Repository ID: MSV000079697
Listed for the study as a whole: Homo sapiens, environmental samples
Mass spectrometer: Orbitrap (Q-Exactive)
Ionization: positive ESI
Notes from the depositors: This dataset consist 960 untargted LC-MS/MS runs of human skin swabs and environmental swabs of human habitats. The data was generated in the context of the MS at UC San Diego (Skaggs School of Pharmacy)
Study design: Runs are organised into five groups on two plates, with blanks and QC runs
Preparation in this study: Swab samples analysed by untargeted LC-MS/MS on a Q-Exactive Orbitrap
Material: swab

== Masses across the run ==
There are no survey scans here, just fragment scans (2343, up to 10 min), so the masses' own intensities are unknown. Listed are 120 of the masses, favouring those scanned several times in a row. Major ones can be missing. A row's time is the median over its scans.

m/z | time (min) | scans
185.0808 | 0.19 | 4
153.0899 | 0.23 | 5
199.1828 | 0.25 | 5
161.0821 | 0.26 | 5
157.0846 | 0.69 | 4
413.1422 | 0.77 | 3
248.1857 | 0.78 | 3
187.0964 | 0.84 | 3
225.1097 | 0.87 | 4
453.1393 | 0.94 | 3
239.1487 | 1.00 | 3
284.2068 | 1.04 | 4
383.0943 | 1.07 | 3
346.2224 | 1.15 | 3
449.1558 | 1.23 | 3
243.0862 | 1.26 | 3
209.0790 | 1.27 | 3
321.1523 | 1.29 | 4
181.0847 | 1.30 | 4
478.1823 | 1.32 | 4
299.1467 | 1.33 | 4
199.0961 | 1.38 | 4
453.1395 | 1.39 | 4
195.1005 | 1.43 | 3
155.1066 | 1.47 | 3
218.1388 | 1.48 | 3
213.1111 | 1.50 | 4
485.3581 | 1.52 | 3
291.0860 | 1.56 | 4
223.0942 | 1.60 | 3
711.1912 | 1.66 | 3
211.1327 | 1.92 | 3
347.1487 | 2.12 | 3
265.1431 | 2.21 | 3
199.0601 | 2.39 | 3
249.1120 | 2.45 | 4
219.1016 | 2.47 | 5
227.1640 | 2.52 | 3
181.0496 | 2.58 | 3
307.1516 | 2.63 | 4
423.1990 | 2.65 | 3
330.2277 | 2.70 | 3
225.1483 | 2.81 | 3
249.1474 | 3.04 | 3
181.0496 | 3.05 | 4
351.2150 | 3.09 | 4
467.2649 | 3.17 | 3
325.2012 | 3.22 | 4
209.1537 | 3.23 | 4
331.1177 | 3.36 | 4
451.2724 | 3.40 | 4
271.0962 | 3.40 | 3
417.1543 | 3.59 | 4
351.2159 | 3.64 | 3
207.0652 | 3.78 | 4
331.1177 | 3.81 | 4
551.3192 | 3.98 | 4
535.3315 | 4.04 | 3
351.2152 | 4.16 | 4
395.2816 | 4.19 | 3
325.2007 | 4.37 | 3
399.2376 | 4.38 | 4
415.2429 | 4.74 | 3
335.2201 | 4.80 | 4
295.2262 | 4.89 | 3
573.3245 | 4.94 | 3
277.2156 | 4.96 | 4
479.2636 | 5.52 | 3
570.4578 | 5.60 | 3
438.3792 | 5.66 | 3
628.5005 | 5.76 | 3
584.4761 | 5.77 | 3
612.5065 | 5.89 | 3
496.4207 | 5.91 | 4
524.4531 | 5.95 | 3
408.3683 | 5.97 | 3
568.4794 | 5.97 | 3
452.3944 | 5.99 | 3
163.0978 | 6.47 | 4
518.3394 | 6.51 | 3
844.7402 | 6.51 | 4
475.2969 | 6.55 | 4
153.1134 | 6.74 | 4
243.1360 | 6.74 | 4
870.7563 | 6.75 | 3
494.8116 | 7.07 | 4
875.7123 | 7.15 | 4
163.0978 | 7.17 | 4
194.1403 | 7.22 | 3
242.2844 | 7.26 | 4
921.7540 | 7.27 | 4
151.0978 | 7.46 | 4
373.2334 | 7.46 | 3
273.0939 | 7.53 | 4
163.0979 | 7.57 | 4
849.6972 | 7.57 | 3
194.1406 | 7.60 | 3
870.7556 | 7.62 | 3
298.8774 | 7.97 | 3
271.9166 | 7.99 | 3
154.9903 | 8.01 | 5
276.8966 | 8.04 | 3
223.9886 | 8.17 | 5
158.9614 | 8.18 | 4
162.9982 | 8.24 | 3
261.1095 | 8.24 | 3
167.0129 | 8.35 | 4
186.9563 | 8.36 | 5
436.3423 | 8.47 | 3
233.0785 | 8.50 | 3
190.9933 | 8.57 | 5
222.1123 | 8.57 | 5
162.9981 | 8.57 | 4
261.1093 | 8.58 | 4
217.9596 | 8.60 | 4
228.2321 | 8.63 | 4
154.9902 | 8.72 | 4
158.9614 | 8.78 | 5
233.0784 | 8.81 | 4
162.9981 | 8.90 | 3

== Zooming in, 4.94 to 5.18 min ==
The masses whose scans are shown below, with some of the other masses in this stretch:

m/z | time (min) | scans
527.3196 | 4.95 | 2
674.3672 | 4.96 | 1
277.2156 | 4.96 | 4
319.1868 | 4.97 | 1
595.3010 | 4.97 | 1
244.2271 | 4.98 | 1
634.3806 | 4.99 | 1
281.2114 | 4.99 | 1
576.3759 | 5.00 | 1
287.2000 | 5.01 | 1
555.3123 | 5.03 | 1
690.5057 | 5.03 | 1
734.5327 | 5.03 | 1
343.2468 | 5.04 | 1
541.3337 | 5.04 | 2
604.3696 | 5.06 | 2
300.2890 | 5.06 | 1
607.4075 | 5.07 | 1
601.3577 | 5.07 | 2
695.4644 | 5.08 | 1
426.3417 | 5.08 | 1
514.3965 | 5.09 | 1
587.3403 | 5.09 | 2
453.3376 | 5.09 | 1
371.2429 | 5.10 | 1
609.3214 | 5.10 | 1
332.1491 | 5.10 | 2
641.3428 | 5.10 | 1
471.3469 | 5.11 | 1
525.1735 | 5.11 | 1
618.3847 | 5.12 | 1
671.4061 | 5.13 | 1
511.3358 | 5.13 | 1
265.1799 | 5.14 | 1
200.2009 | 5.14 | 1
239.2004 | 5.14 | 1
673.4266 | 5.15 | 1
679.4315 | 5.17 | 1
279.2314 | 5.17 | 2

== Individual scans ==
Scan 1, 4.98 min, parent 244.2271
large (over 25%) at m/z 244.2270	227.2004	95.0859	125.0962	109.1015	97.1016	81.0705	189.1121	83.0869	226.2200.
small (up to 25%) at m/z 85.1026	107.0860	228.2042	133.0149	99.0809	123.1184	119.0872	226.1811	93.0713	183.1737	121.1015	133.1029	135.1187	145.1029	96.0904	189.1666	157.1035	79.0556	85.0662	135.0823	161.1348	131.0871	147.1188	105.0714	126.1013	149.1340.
Ion formula C14H30NO2+; adduct and structure open. Likely class: Organonitrogen compounds.
Annotated peaks:
- 81.0705 = C6H9+
- 95.0859 = C7H11+
- 97.1016 = C7H13+ (C7H17NO2 lost)
- 99.0809 = C6H11O+ (C8H19NO lost)
- 107.0860 = C8H11+
- 109.1015 = C8H13+
- 121.1015 = C9H13+
- 183.1737 = C12H23O+ (C2H7NO lost)
- 227.2004 = C14H27O2+ (NH3 lost)
- 244.2270 = C14H30NO2+ precursor

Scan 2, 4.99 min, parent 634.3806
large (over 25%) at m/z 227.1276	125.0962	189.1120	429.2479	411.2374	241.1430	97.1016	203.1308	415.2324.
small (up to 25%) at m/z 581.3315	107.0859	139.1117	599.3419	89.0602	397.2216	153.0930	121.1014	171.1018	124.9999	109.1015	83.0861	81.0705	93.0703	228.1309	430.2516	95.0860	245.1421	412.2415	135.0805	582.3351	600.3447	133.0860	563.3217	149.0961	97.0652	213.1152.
Ion formula C31H56NO12+; adduct and structure open.
Annotated peaks:
- 81.0705 = C6H9+
- 83.0861 = C6H11+
- 89.0602 = C4H9O2+
- 93.0703 = C7H9+
- 95.0860 = C7H11+
- 97.0652 = C6H9O+
- 97.1016 = C7H13+
- 107.0859 = C8H11+
- 109.1015 = C8H13+
- 121.1014 = C9H13+
- 133.0860 = C6H13O3+
- 139.1117 = C9H15O+
- 149.0961 = C10H13O+
- 171.1018 = C9H15O3+
- 189.1120 = C9H17O4+
- 203.1308 = C13H17NO+•
- 227.1276 = C12H19O4+
- 241.1430 = C13H21O4+
- 245.1421 = C15H19NO2+•
- 397.2216 = C21H33O7+
- 411.2374 = C22H35O7+
- 415.2324 = C21H35O8+
- 429.2479 = C22H37O8+
- 563.3217 = C31H47O9+
- 581.3315 = C31H49O10+ (2 H2O + NH3 lost)
- 599.3419 = C31H51O11+ (H2O + NH3 lost)

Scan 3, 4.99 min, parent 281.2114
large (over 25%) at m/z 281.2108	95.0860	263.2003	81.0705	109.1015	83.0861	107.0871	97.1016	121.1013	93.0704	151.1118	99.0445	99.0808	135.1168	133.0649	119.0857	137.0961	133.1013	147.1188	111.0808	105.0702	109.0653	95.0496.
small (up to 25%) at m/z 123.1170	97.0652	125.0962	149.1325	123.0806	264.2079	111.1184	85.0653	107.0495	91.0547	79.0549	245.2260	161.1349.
Likely formula C17H28O3 ([M+H]+, ion C17H29O3+).
Annotated peaks:
- 79.0549 = C6H7+
- 81.0705 = C6H9+
- 83.0861 = C6H11+ (C11H18O3 lost)
- 85.0653 = C5H9O+ (C12H20O2 lost)
- 91.0547 = C7H7+ (C10H22O3 lost)
- 93.0704 = C7H9+ (C10H20O3 lost)
- 95.0496 = C6H7O+ (C11H22O2 lost)
- 95.0860 = C7H11+ (C10H18O3 lost)
- 97.0652 = C6H9O+ (C11H20O2 lost)
- 97.1016 = C7H13+ (C10H16O3 lost)
- 99.0445 = C5H7O2+ (C12H22O lost)
- 99.0808 = C6H11O+ (C11H18O2 lost)
- 105.0702 = C8H9+ (C9H20O3 lost)
- 107.0495 = C7H7O+ (C10H22O2 lost)
- 109.0653 = C7H9O+ (C10H20O2 lost)
- 109.1015 = C8H13+ (C9H16O3 lost)
- 111.0808 = C7H11O+ (C10H18O2 lost)
- 119.0857 = C9H11+ (C8H18O3 lost)
- 121.1013 = C9H13+ (C8H16O3 lost)
- 123.1170 = C9H15+ (C8H14O3 lost)
- 133.0649 = C9H9O+
- 133.1013 = C10H13+ (C7H16O3 lost)
- 135.1168 = C10H15+ (C7H14O3 lost)
- 137.0961 = C9H13O+ (C8H16O2 lost)
- 149.1325 = C11H17+ (C6H12O3 lost)
- 151.1118 = C10H15O+ (C7H14O2 lost)
- 263.2003 = C17H27O2+ (H2O lost)
- 264.2079 = C17H28O2+•
- 281.2108 = C17H29O3+ precursor

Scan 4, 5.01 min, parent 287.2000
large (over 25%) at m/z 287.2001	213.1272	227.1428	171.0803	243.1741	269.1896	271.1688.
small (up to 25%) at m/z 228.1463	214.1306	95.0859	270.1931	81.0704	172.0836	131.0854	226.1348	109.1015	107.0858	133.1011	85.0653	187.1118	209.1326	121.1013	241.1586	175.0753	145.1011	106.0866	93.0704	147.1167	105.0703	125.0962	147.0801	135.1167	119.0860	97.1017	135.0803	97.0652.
Ion formula C19H27O2+; adduct and structure open.
Annotated peaks:
- 81.0704 = C6H9+
- 85.0653 = C5H9O+
- 95.0859 = C7H11+ (C12H16O2 lost)
- 107.0858 = C8H11+ (C11H16O2 lost)
- 109.1015 = C8H13+ (C11H14O2 lost)
- 121.1013 = C9H13+ (C10H14O2 lost)
- 131.0854 = C10H11+ (C9H16O2 lost)
- 133.1011 = C10H13+ (C9H14O2 lost)
- 145.1011 = C11H13+ (C8H14O2 lost)
- 171.0803 = C12H11O+ (C7H16O lost)
- 175.0753 = C11H11O2+ (C8H16 lost)
- 187.1118 = C13H15O+ (C6H12O lost)
- 209.1326 = C16H17+
- 213.1272 = C15H17O+ (C4H10O lost)
- 227.1428 = C16H19O+ (C3H8O lost)
- 241.1586 = C17H21O+ (C2H6O lost)
- 243.1741 = C17H23O+ (C2H4O lost)
- 269.1896 = C19H25O+ (H2O lost)
- 271.1688 = C18H23O2+ (CH4 lost)
- 287.2001 = C19H27O2+ precursor

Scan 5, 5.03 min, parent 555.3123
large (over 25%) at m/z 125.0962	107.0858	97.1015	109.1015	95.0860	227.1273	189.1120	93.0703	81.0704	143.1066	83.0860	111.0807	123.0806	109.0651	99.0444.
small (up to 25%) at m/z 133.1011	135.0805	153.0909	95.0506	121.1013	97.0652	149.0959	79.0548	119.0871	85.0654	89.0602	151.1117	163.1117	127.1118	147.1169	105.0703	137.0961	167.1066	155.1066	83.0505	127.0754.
Low-mass fragments fit 163.1117 C11H15O+, 155.1066 C9H15O2+, 151.1117 C10H15O+, 149.0959 C10H13O+, 147.1169 C11H15+, 143.1066 C8H15O2+, 137.0961 C9H13O+, 133.1011 C10H13+, 127.1118 C8H15O+, 127.0754 C7H11O2+, 121.1013 C9H13+, 111.0807 C7H11O+, 109.1015 C8H13+, 109.0651 C7H9O+, 107.0858 C8H11+, 105.0703 C8H9+, 99.0444 C5H7O2+, 97.1015 C7H13+, 97.0652 C6H9O+, 95.0860 C7H11+, 93.0703 C7H9+, 89.0602 C4H9O2+, 85.0654 C5H9O+, 83.0860 C6H11+, 81.0704 C6H9+, 79.0548 C6H7+. Possible markers: 89.0602 (polyethylene glycol unit). Tentative formulas, best first: C24H47N2O12+ 0.28. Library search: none.

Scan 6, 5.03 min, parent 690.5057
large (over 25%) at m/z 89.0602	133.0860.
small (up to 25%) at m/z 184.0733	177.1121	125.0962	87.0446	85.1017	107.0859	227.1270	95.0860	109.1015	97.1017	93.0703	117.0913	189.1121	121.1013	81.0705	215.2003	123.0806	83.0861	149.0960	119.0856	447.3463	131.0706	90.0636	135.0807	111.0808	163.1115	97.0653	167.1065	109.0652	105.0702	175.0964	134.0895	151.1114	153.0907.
Tentative formulas, best first: C37H73NO8P+ 0.85. Top candidate: [M+H]+ of C37H72NO8P. If C37H73NO8P+: fragments: 227.1270 C12H19O4+, 215.2003 C13H27O2+, 189.1121 C9H17O4+, 184.0733 C5H15NO4P+, 175.0964 C8H15O4+, 167.1065 C10H15O2+, 163.1115 C11H15O+, 149.0960 C10H13O+, 131.0706 C6H11O3+, 121.1013 C9H13+, 119.0856 C9H11+, 117.0913 C6H13O2+, 111.0808 C7H11O+, 109.1015 C8H13+, 109.0652 C7H9O+, 107.0859 C8H11+, 105.0702 C8H9+, 97.1017 C7H13+, 97.0653 C6H9O+, 95.0860 C7H11+, 93.0703 C7H9+, 87.0446 C4H7O2+, 85.1017 C6H13+, 83.0861 C6H11+, 81.0705 C6H9+. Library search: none.

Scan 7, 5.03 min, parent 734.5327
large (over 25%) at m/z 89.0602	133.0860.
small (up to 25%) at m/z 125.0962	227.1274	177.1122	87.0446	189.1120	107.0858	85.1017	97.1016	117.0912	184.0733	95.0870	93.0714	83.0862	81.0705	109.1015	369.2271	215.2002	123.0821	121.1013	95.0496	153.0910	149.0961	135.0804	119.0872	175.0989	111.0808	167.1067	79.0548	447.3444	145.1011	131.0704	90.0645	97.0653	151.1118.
Tentative formulas, best first: C39H77NO9P+ 0.82. Top candidate: [M+H]+ of C39H76NO9P. If C39H77NO9P+: fragments: 369.2271 C20H33O6+, 227.1274 C12H19O4+, 215.2002 C13H27O2+, 189.1120 C9H17O4+, 184.0733 C5H15NO4P+, 167.1067 C10H15O2+, 153.0910 C9H13O2+, 151.1118 C10H15O+, 149.0961 C10H13O+, 145.1011 C11H13+, 131.0704 C6H11O3+, 121.1013 C9H13+, 117.0912 C6H13O2+, 111.0808 C7H11O+, 109.1015 C8H13+, 107.0858 C8H11+, 97.1016 C7H13+, 97.0653 C6H9O+, 95.0496 C6H7O+, 87.0446 C4H7O2+, 85.1017 C6H13+, 83.0862 C6H11+, 81.0705 C6H9+, 79.0548 C6H7+. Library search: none.

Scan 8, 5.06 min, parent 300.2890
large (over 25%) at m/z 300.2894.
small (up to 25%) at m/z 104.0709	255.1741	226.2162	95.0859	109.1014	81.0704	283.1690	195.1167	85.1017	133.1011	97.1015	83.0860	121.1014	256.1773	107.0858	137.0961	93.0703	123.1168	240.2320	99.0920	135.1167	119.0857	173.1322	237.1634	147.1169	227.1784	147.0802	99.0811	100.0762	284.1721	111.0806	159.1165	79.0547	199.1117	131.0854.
Ion formula C18H38NO2+; adduct and structure open.
Annotated peaks:
- 79.0547 = C6H7+
- 81.0704 = C6H9+
- 83.0860 = C6H11+
- 85.1017 = C6H13+
- 93.0703 = C7H9+
- 95.0859 = C7H11+
- 97.1015 = C7H13+
- 99.0811 = C6H11O+
- 100.0762 = C5H10NO+
- 104.0709 = C4H10NO2+ (C14H28 lost)
- 107.0858 = C8H11+
- 109.1014 = C8H13+
- 111.0806 = C7H11O+
- 119.0857 = C9H11+
- 121.1014 = C9H13+
- 123.1168 = C9H15+
- 133.1011 = C10H13+
- 135.1167 = C10H15+
- 137.0961 = C9H13O+
- 147.1169 = C11H15+
- 226.2162 = C14H28NO+ (C4H10O lost)
- 240.2320 = C15H30NO+ (C3H8O lost)
- 300.2894 = C18H38NO2+ precursor

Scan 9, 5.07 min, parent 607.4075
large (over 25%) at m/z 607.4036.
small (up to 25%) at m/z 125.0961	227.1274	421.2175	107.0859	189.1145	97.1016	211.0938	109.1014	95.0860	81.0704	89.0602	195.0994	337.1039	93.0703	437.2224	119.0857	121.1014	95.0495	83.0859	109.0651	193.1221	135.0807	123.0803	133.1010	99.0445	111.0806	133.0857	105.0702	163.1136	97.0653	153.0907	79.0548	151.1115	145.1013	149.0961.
Low-mass fragments fit 149.0961 C10H13O+, 145.1013 C11H13+, 133.1010 C10H13+, 133.0857 C6H13O3+, 121.1014 C9H13+, 119.0857 C9H11+, 111.0806 C7H11O+, 109.1014 C8H13+, 109.0651 C7H9O+, 107.0859 C8H11+, 105.0702 C8H9+, 99.0445 C5H7O2+, 97.1016 C7H13+, 97.0653 C6H9O+, 95.0860 C7H11+, 95.0495 C6H7O+, 93.0703 C7H9+, 89.0602 C4H9O2+, 83.0859 C6H11+, 81.0704 C6H9+, 79.0548 C6H7+. Possible markers: 133.0857 (polyethylene glycol unit), 89.0602 (polyethylene glycol unit). No formula scored well. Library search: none.

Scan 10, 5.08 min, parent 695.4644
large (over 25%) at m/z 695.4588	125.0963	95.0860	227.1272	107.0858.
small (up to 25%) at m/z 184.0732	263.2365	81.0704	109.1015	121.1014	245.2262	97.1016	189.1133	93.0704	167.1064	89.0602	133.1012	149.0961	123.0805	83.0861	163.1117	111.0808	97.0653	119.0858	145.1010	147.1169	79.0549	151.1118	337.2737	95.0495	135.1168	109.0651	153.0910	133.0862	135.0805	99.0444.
Tentative formulas, best first: C39H68O8P+ 0.81. Top candidate: [M+H]+ of C39H67O8P. If C39H68O8P+: assigned product ions: 337.2737 C21H37O3+, 263.2365 C18H31O+, 245.2262 C18H29+, 227.1272 C12H19O4+, 167.1064 C10H15O2+, 163.1117 C11H15O+, 153.0910 C9H13O2+, 151.1118 C10H15O+, 149.0961 C10H13O+, 147.1169 C11H15+, 145.1010 C11H13+, 135.1168 C10H15+, 133.1012 C10H13+, 121.1014 C9H13+, 119.0858 C9H11+, 111.0808 C7H11O+, 109.1015 C8H13+, 109.0651 C7H9O+, 107.0858 C8H11+, 99.0444 C5H7O2+, 97.1016 C7H13+, 97.0653 C6H9O+, 95.0860 C7H11+, 95.0495 C6H7O+, 93.0704 C7H9+, 83.0861 C6H11+, 81.0704 C6H9+, 79.0549 C6H7+. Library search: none.

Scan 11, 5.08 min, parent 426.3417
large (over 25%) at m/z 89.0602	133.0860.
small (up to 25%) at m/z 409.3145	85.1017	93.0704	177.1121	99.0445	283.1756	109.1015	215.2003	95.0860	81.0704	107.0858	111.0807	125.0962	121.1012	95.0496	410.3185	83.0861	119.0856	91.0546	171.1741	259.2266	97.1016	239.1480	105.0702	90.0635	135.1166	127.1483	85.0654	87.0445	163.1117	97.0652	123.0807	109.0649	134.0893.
Likely formula C21H44O7 ([M+NH4]+, ion C21H48NO7+). Likely class: Organooxygen compounds.
Structure candidates for C21H44O7 [M+NH4]+, most likely first:
- 49% CCCCCCCCCOCCOCCOCCOCCOCCOCCO
- 51% other
Annotated peaks:
- 81.0704 = C6H9+
- 83.0861 = C6H11+
- 85.1017 = C6H13+
- 89.0602 = C4H9O2+
- 91.0546 = C7H7+
- 93.0704 = C7H9+
- 95.0496 = C6H7O+
- 95.0860 = C7H11+
- 99.0445 = C5H7O2+
- 107.0858 = C8H11+
- 109.1015 = C8H13+
- 111.0807 = C7H11O+
- 119.0856 = C9H11+
- 121.1012 = C9H13+
- 133.0860 = C6H13O3+
- 171.1741 = C11H23O+
- 177.1121 = C8H17O4+
- 215.2003 = C13H27O2+
- 283.1756 = C12H27O7+ (C9H21N lost)
- 409.3145 = C21H45O7+ (NH3 lost)

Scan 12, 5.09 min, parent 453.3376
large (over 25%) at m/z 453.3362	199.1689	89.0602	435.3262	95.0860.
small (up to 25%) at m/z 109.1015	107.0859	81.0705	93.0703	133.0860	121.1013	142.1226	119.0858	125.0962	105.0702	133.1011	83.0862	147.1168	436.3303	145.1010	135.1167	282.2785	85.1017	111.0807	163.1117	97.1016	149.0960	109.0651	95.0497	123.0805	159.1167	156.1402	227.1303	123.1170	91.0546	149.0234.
Ion formula C30H45O3+; adduct and structure open.
Annotated peaks:
- 81.0705 = C6H9+
- 83.0862 = C6H11+
- 85.1017 = C6H13+
- 91.0546 = C7H7+
- 93.0703 = C7H9+
- 95.0497 = C6H7O+
- 95.0860 = C7H11+
- 97.1016 = C7H13+
- 105.0702 = C8H9+
- 107.0859 = C8H11+
- 109.0651 = C7H9O+
- 109.1015 = C8H13+
- 111.0807 = C7H11O+
- 119.0858 = C9H11+
- 121.1013 = C9H13+
- 123.1170 = C9H15+
- 133.1011 = C10H13+
- 135.1167 = C10H15+
- 145.1010 = C11H13+
- 147.1168 = C11H15+
- 149.0234 = C8H5O3+
- 149.0960 = C10H13O+
- 159.1167 = C12H15+
- 163.1117 = C11H15O+
- 199.1689 = C12H23O2+
- 435.3262 = C30H43O2+ (H2O lost)
- 453.3362 = C30H45O3+ precursor

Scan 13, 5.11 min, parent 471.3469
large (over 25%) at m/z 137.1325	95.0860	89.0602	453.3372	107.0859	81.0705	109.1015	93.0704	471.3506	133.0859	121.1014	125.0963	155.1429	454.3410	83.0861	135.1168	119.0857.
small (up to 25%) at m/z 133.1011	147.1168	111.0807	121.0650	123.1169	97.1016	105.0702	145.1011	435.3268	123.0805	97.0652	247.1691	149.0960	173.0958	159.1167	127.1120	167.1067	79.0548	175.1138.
Likely formula C30H46O4 ([M+H]+, ion C30H47O4+).
Annotated peaks:
- 79.0548 = C6H7+
- 81.0705 = C6H9+
- 83.0861 = C6H11+
- 93.0704 = C7H9+
- 95.0860 = C7H11+
- 97.0652 = C6H9O+
- 97.1016 = C7H13+
- 105.0702 = C8H9+
- 107.0859 = C8H11+
- 109.1015 = C8H13+
- 111.0807 = C7H11O+
- 119.0857 = C9H11+
- 121.0650 = C8H9O+
- 121.1014 = C9H13+
- 123.1169 = C9H15+
- 127.1120 = C8H15O+
- 133.1011 = C10H13+
- 135.1168 = C10H15+
- 137.1325 = C10H17+
- 145.1011 = C11H13+
- 147.1168 = C11H15+
- 149.0960 = C10H13O+
- 155.1429 = C10H19O+
- 159.1167 = C12H15+
- 167.1067 = C10H15O2+
- 173.0958 = C12H13O+
- 247.1691 = C16H23O2+
- 435.3268 = C30H43O2+ (2 H2O lost)
- 453.3372 = C30H45O3+ (H2O lost)
- 471.3506 = C30H47O4+ precursor

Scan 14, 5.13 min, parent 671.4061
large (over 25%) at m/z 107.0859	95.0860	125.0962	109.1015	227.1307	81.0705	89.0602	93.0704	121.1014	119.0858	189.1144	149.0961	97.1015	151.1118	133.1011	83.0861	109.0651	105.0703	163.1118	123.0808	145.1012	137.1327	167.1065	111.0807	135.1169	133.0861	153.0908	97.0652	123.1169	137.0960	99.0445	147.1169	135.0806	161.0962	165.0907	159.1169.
Low-mass fragments fit 163.1118 C11H15O+, 159.1169 C12H15+, 151.1118 C10H15O+, 149.0961 C10H13O+, 147.1169 C11H15+, 145.1012 C11H13+, 137.1327 C10H17+, 137.0960 C9H13O+, 135.1169 C10H15+, 133.1011 C10H13+, 133.0861 C6H13O3+, 123.1169 C9H15+, 121.1014 C9H13+, 119.0858 C9H11+, 111.0807 C7H11O+, 109.1015 C8H13+, 109.0651 C7H9O+, 107.0859 C8H11+, 105.0703 C8H9+, 99.0445 C5H7O2+, 97.1015 C7H13+, 97.0652 C6H9O+, 95.0860 C7H11+, 93.0704 C7H9+, 89.0602 C4H9O2+, 83.0861 C6H11+, 81.0705 C6H9+. Possible markers: 133.0861 (polyethylene glycol unit), 89.0602 (polyethylene glycol unit). No formula scored well. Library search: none.

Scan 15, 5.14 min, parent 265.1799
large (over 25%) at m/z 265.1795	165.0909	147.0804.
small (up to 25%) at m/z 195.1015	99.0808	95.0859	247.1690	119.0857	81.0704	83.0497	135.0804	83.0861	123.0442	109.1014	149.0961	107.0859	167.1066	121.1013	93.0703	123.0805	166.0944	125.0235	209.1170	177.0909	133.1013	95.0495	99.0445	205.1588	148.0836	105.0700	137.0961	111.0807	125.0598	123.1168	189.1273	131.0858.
Ion formula C16H25O3+; adduct and structure open.
Annotated peaks:
- 81.0704 = C6H9+ (C10H16O3 lost)
- 83.0497 = C5H7O+ (C11H18O2 lost)
- 83.0861 = C6H11+ (C10H14O3 lost)
- 93.0703 = C7H9+ (C9H16O3 lost)
- 95.0495 = C6H7O+ (C10H18O2 lost)
- 95.0859 = C7H11+ (C9H14O3 lost)
- 99.0445 = C5H7O2+ (C11H18O lost)
- 99.0808 = C6H11O+ (C10H14O2 lost)
- 105.0700 = C8H9+ (C8H16O3 lost)
- 107.0859 = C8H11+ (C8H14O3 lost)
- 109.1014 = C8H13+ (C8H12O3 lost)
- 111.0807 = C7H11O+ (C9H14O2 lost)
- 119.0857 = C9H11+ (C7H14O3 lost)
- 121.1013 = C9H13+ (C7H12O3 lost)
- 123.0442 = C7H7O2+ (C9H18O lost)
- 123.1168 = C9H15+ (C7H10O3 lost)
- 125.0235 = C6H5O3+ (C10H20 lost)
- 125.0598 = C7H9O2+ (C9H16O lost)
- 131.0858 = C10H11+ (C6H14O3 lost)
- 133.1013 = C10H13+ (C6H12O3 lost)
- 137.0961 = C9H13O+ (C7H12O2 lost)
- 147.0804 = C10H11O+ (C6H14O2 lost)
- 149.0961 = C10H13O+ (C6H12O2 lost)
- 165.0909 = C10H13O2+ (C6H12O lost)
- 167.1066 = C10H15O2+ (C6H10O lost)
- 177.0909 = C11H13O2+ (C5H12O lost)
- 189.1273 = C13H17O+ (C3H8O2 lost)
- 195.1015 = C11H15O3+ (C5H10 lost)
- 205.1588 = C14H21O+ (C2H4O2 lost)
- 209.1170 = C12H17O3+ (C4H8 lost)
- 247.1690 = C16H23O2+ (H2O lost)
- 265.1795 = C16H25O3+ precursor

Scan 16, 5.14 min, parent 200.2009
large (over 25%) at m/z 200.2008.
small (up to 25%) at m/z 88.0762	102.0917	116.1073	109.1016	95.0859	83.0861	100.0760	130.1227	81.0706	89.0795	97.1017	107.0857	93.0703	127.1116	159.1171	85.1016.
Ion formula C12H26NO+; adduct and structure open.
Annotated peaks:
- 81.0706 = C6H9+
- 83.0861 = C6H11+ (C6H15NO lost)
- 88.0762 = C4H10NO+ (C8H16 lost)
- 93.0703 = C7H9+
- 95.0859 = C7H11+
- 97.1017 = C7H13+ (C5H13NO lost)
- 100.0760 = C5H10NO+ (C7H16 lost)
- 102.0917 = C5H12NO+ (C7H14 lost)
- 107.0857 = C8H11+
- 109.1016 = C8H13+
- 116.1073 = C6H14NO+ (C6H12 lost)
- 127.1116 = C8H15O+ (C4H11N lost)
- 130.1227 = C7H16NO+ (C5H10 lost)
- 200.2008 = C12H26NO+ precursor

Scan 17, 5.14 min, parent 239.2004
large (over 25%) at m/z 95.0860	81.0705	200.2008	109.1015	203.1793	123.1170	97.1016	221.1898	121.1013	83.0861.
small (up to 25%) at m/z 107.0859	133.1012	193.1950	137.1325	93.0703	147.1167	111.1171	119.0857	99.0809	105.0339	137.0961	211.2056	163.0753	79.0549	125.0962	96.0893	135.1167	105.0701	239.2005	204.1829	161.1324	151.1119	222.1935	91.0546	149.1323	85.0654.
Ion formula C15H27O2+; adduct and structure open.
Annotated peaks:
- 79.0549 = C6H7+ (C9H20O2 lost)
- 81.0705 = C6H9+ (C9H18O2 lost)
- 83.0861 = C6H11+ (C9H16O2 lost)
- 85.0654 = C5H9O+ (C10H18O lost)
- 91.0546 = C7H7+
- 93.0703 = C7H9+ (C8H18O2 lost)
- 95.0860 = C7H11+ (C8H16O2 lost)
- 97.1016 = C7H13+ (C8H14O2 lost)
- 99.0809 = C6H11O+ (C9H16O lost)
- 105.0701 = C8H9+
- 107.0859 = C8H11+ (C7H16O2 lost)
- 109.1015 = C8H13+ (C7H14O2 lost)
- 111.1171 = C8H15+ (C7H12O2 lost)
- 119.0857 = C9H11+
- 121.1013 = C9H13+ (C6H14O2 lost)
- 123.1170 = C9H15+ (C6H12O2 lost)
- 135.1167 = C10H15+ (C5H12O2 lost)
- 137.0961 = C9H13O+ (C6H14O lost)
- 137.1325 = C10H17+ (C5H10O2 lost)
- 149.1323 = C11H17+ (C4H10O2 lost)
- 151.1119 = C10H15O+ (C5H12O lost)
- 161.1324 = C12H17+
- 193.1950 = C14H25+ (CH2O2 lost)
- 203.1793 = C15H23+ (2 H2O lost)
- 211.2056 = C14H27O+ (CO lost)
- 221.1898 = C15H25O+ (H2O lost)
- 239.2005 = C15H27O2+ precursor

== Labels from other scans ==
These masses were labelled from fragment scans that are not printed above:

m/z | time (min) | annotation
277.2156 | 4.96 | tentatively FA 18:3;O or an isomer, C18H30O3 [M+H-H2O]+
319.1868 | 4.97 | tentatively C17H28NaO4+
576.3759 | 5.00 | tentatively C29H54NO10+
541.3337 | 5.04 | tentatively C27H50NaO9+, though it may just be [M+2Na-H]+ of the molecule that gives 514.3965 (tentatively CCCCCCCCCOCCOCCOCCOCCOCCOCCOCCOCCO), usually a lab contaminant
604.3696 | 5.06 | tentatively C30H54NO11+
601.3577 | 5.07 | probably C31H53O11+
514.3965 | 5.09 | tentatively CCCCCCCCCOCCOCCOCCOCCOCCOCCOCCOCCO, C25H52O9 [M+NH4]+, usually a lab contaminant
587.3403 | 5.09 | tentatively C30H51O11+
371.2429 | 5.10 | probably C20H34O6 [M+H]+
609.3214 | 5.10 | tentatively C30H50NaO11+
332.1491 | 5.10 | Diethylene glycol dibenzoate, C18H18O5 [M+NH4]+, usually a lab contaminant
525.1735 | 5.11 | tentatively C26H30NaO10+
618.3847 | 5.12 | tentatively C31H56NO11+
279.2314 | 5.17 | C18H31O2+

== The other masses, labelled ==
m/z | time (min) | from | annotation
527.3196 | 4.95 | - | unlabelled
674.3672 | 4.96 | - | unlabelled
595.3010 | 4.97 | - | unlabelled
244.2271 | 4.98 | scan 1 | C14H30NO2+
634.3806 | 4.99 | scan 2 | C31H56NO12+
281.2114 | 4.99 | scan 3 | probably C17H28O3 [M+H]+
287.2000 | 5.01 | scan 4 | C19H27O2+
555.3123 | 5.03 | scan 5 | unlabelled
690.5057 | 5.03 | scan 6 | unlabelled
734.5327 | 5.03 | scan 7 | unlabelled
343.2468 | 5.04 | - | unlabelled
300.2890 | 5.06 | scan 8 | C18H38NO2+
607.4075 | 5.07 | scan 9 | unlabelled
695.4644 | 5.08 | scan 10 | unlabelled
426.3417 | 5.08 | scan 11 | probably C21H44O7 [M+NH4]+
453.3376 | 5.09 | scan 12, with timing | probably [M+H-H2O]+ of the molecule that gives 471.3469 (C30H46O4)
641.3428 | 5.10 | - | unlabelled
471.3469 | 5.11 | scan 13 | probably C30H46O4 [M+H]+
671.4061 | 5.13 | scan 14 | unlabelled
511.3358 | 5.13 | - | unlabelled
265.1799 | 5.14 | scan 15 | C16H25O3+
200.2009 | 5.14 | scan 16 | C12H26NO+
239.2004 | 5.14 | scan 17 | C15H27O2+
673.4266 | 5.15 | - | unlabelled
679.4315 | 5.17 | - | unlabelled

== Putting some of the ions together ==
- At 5.11 min, 2 masses probably come from one molecule, C30H46O4: 471.3469 [M+H]+ and 453.3376 [M+H-H2O]+.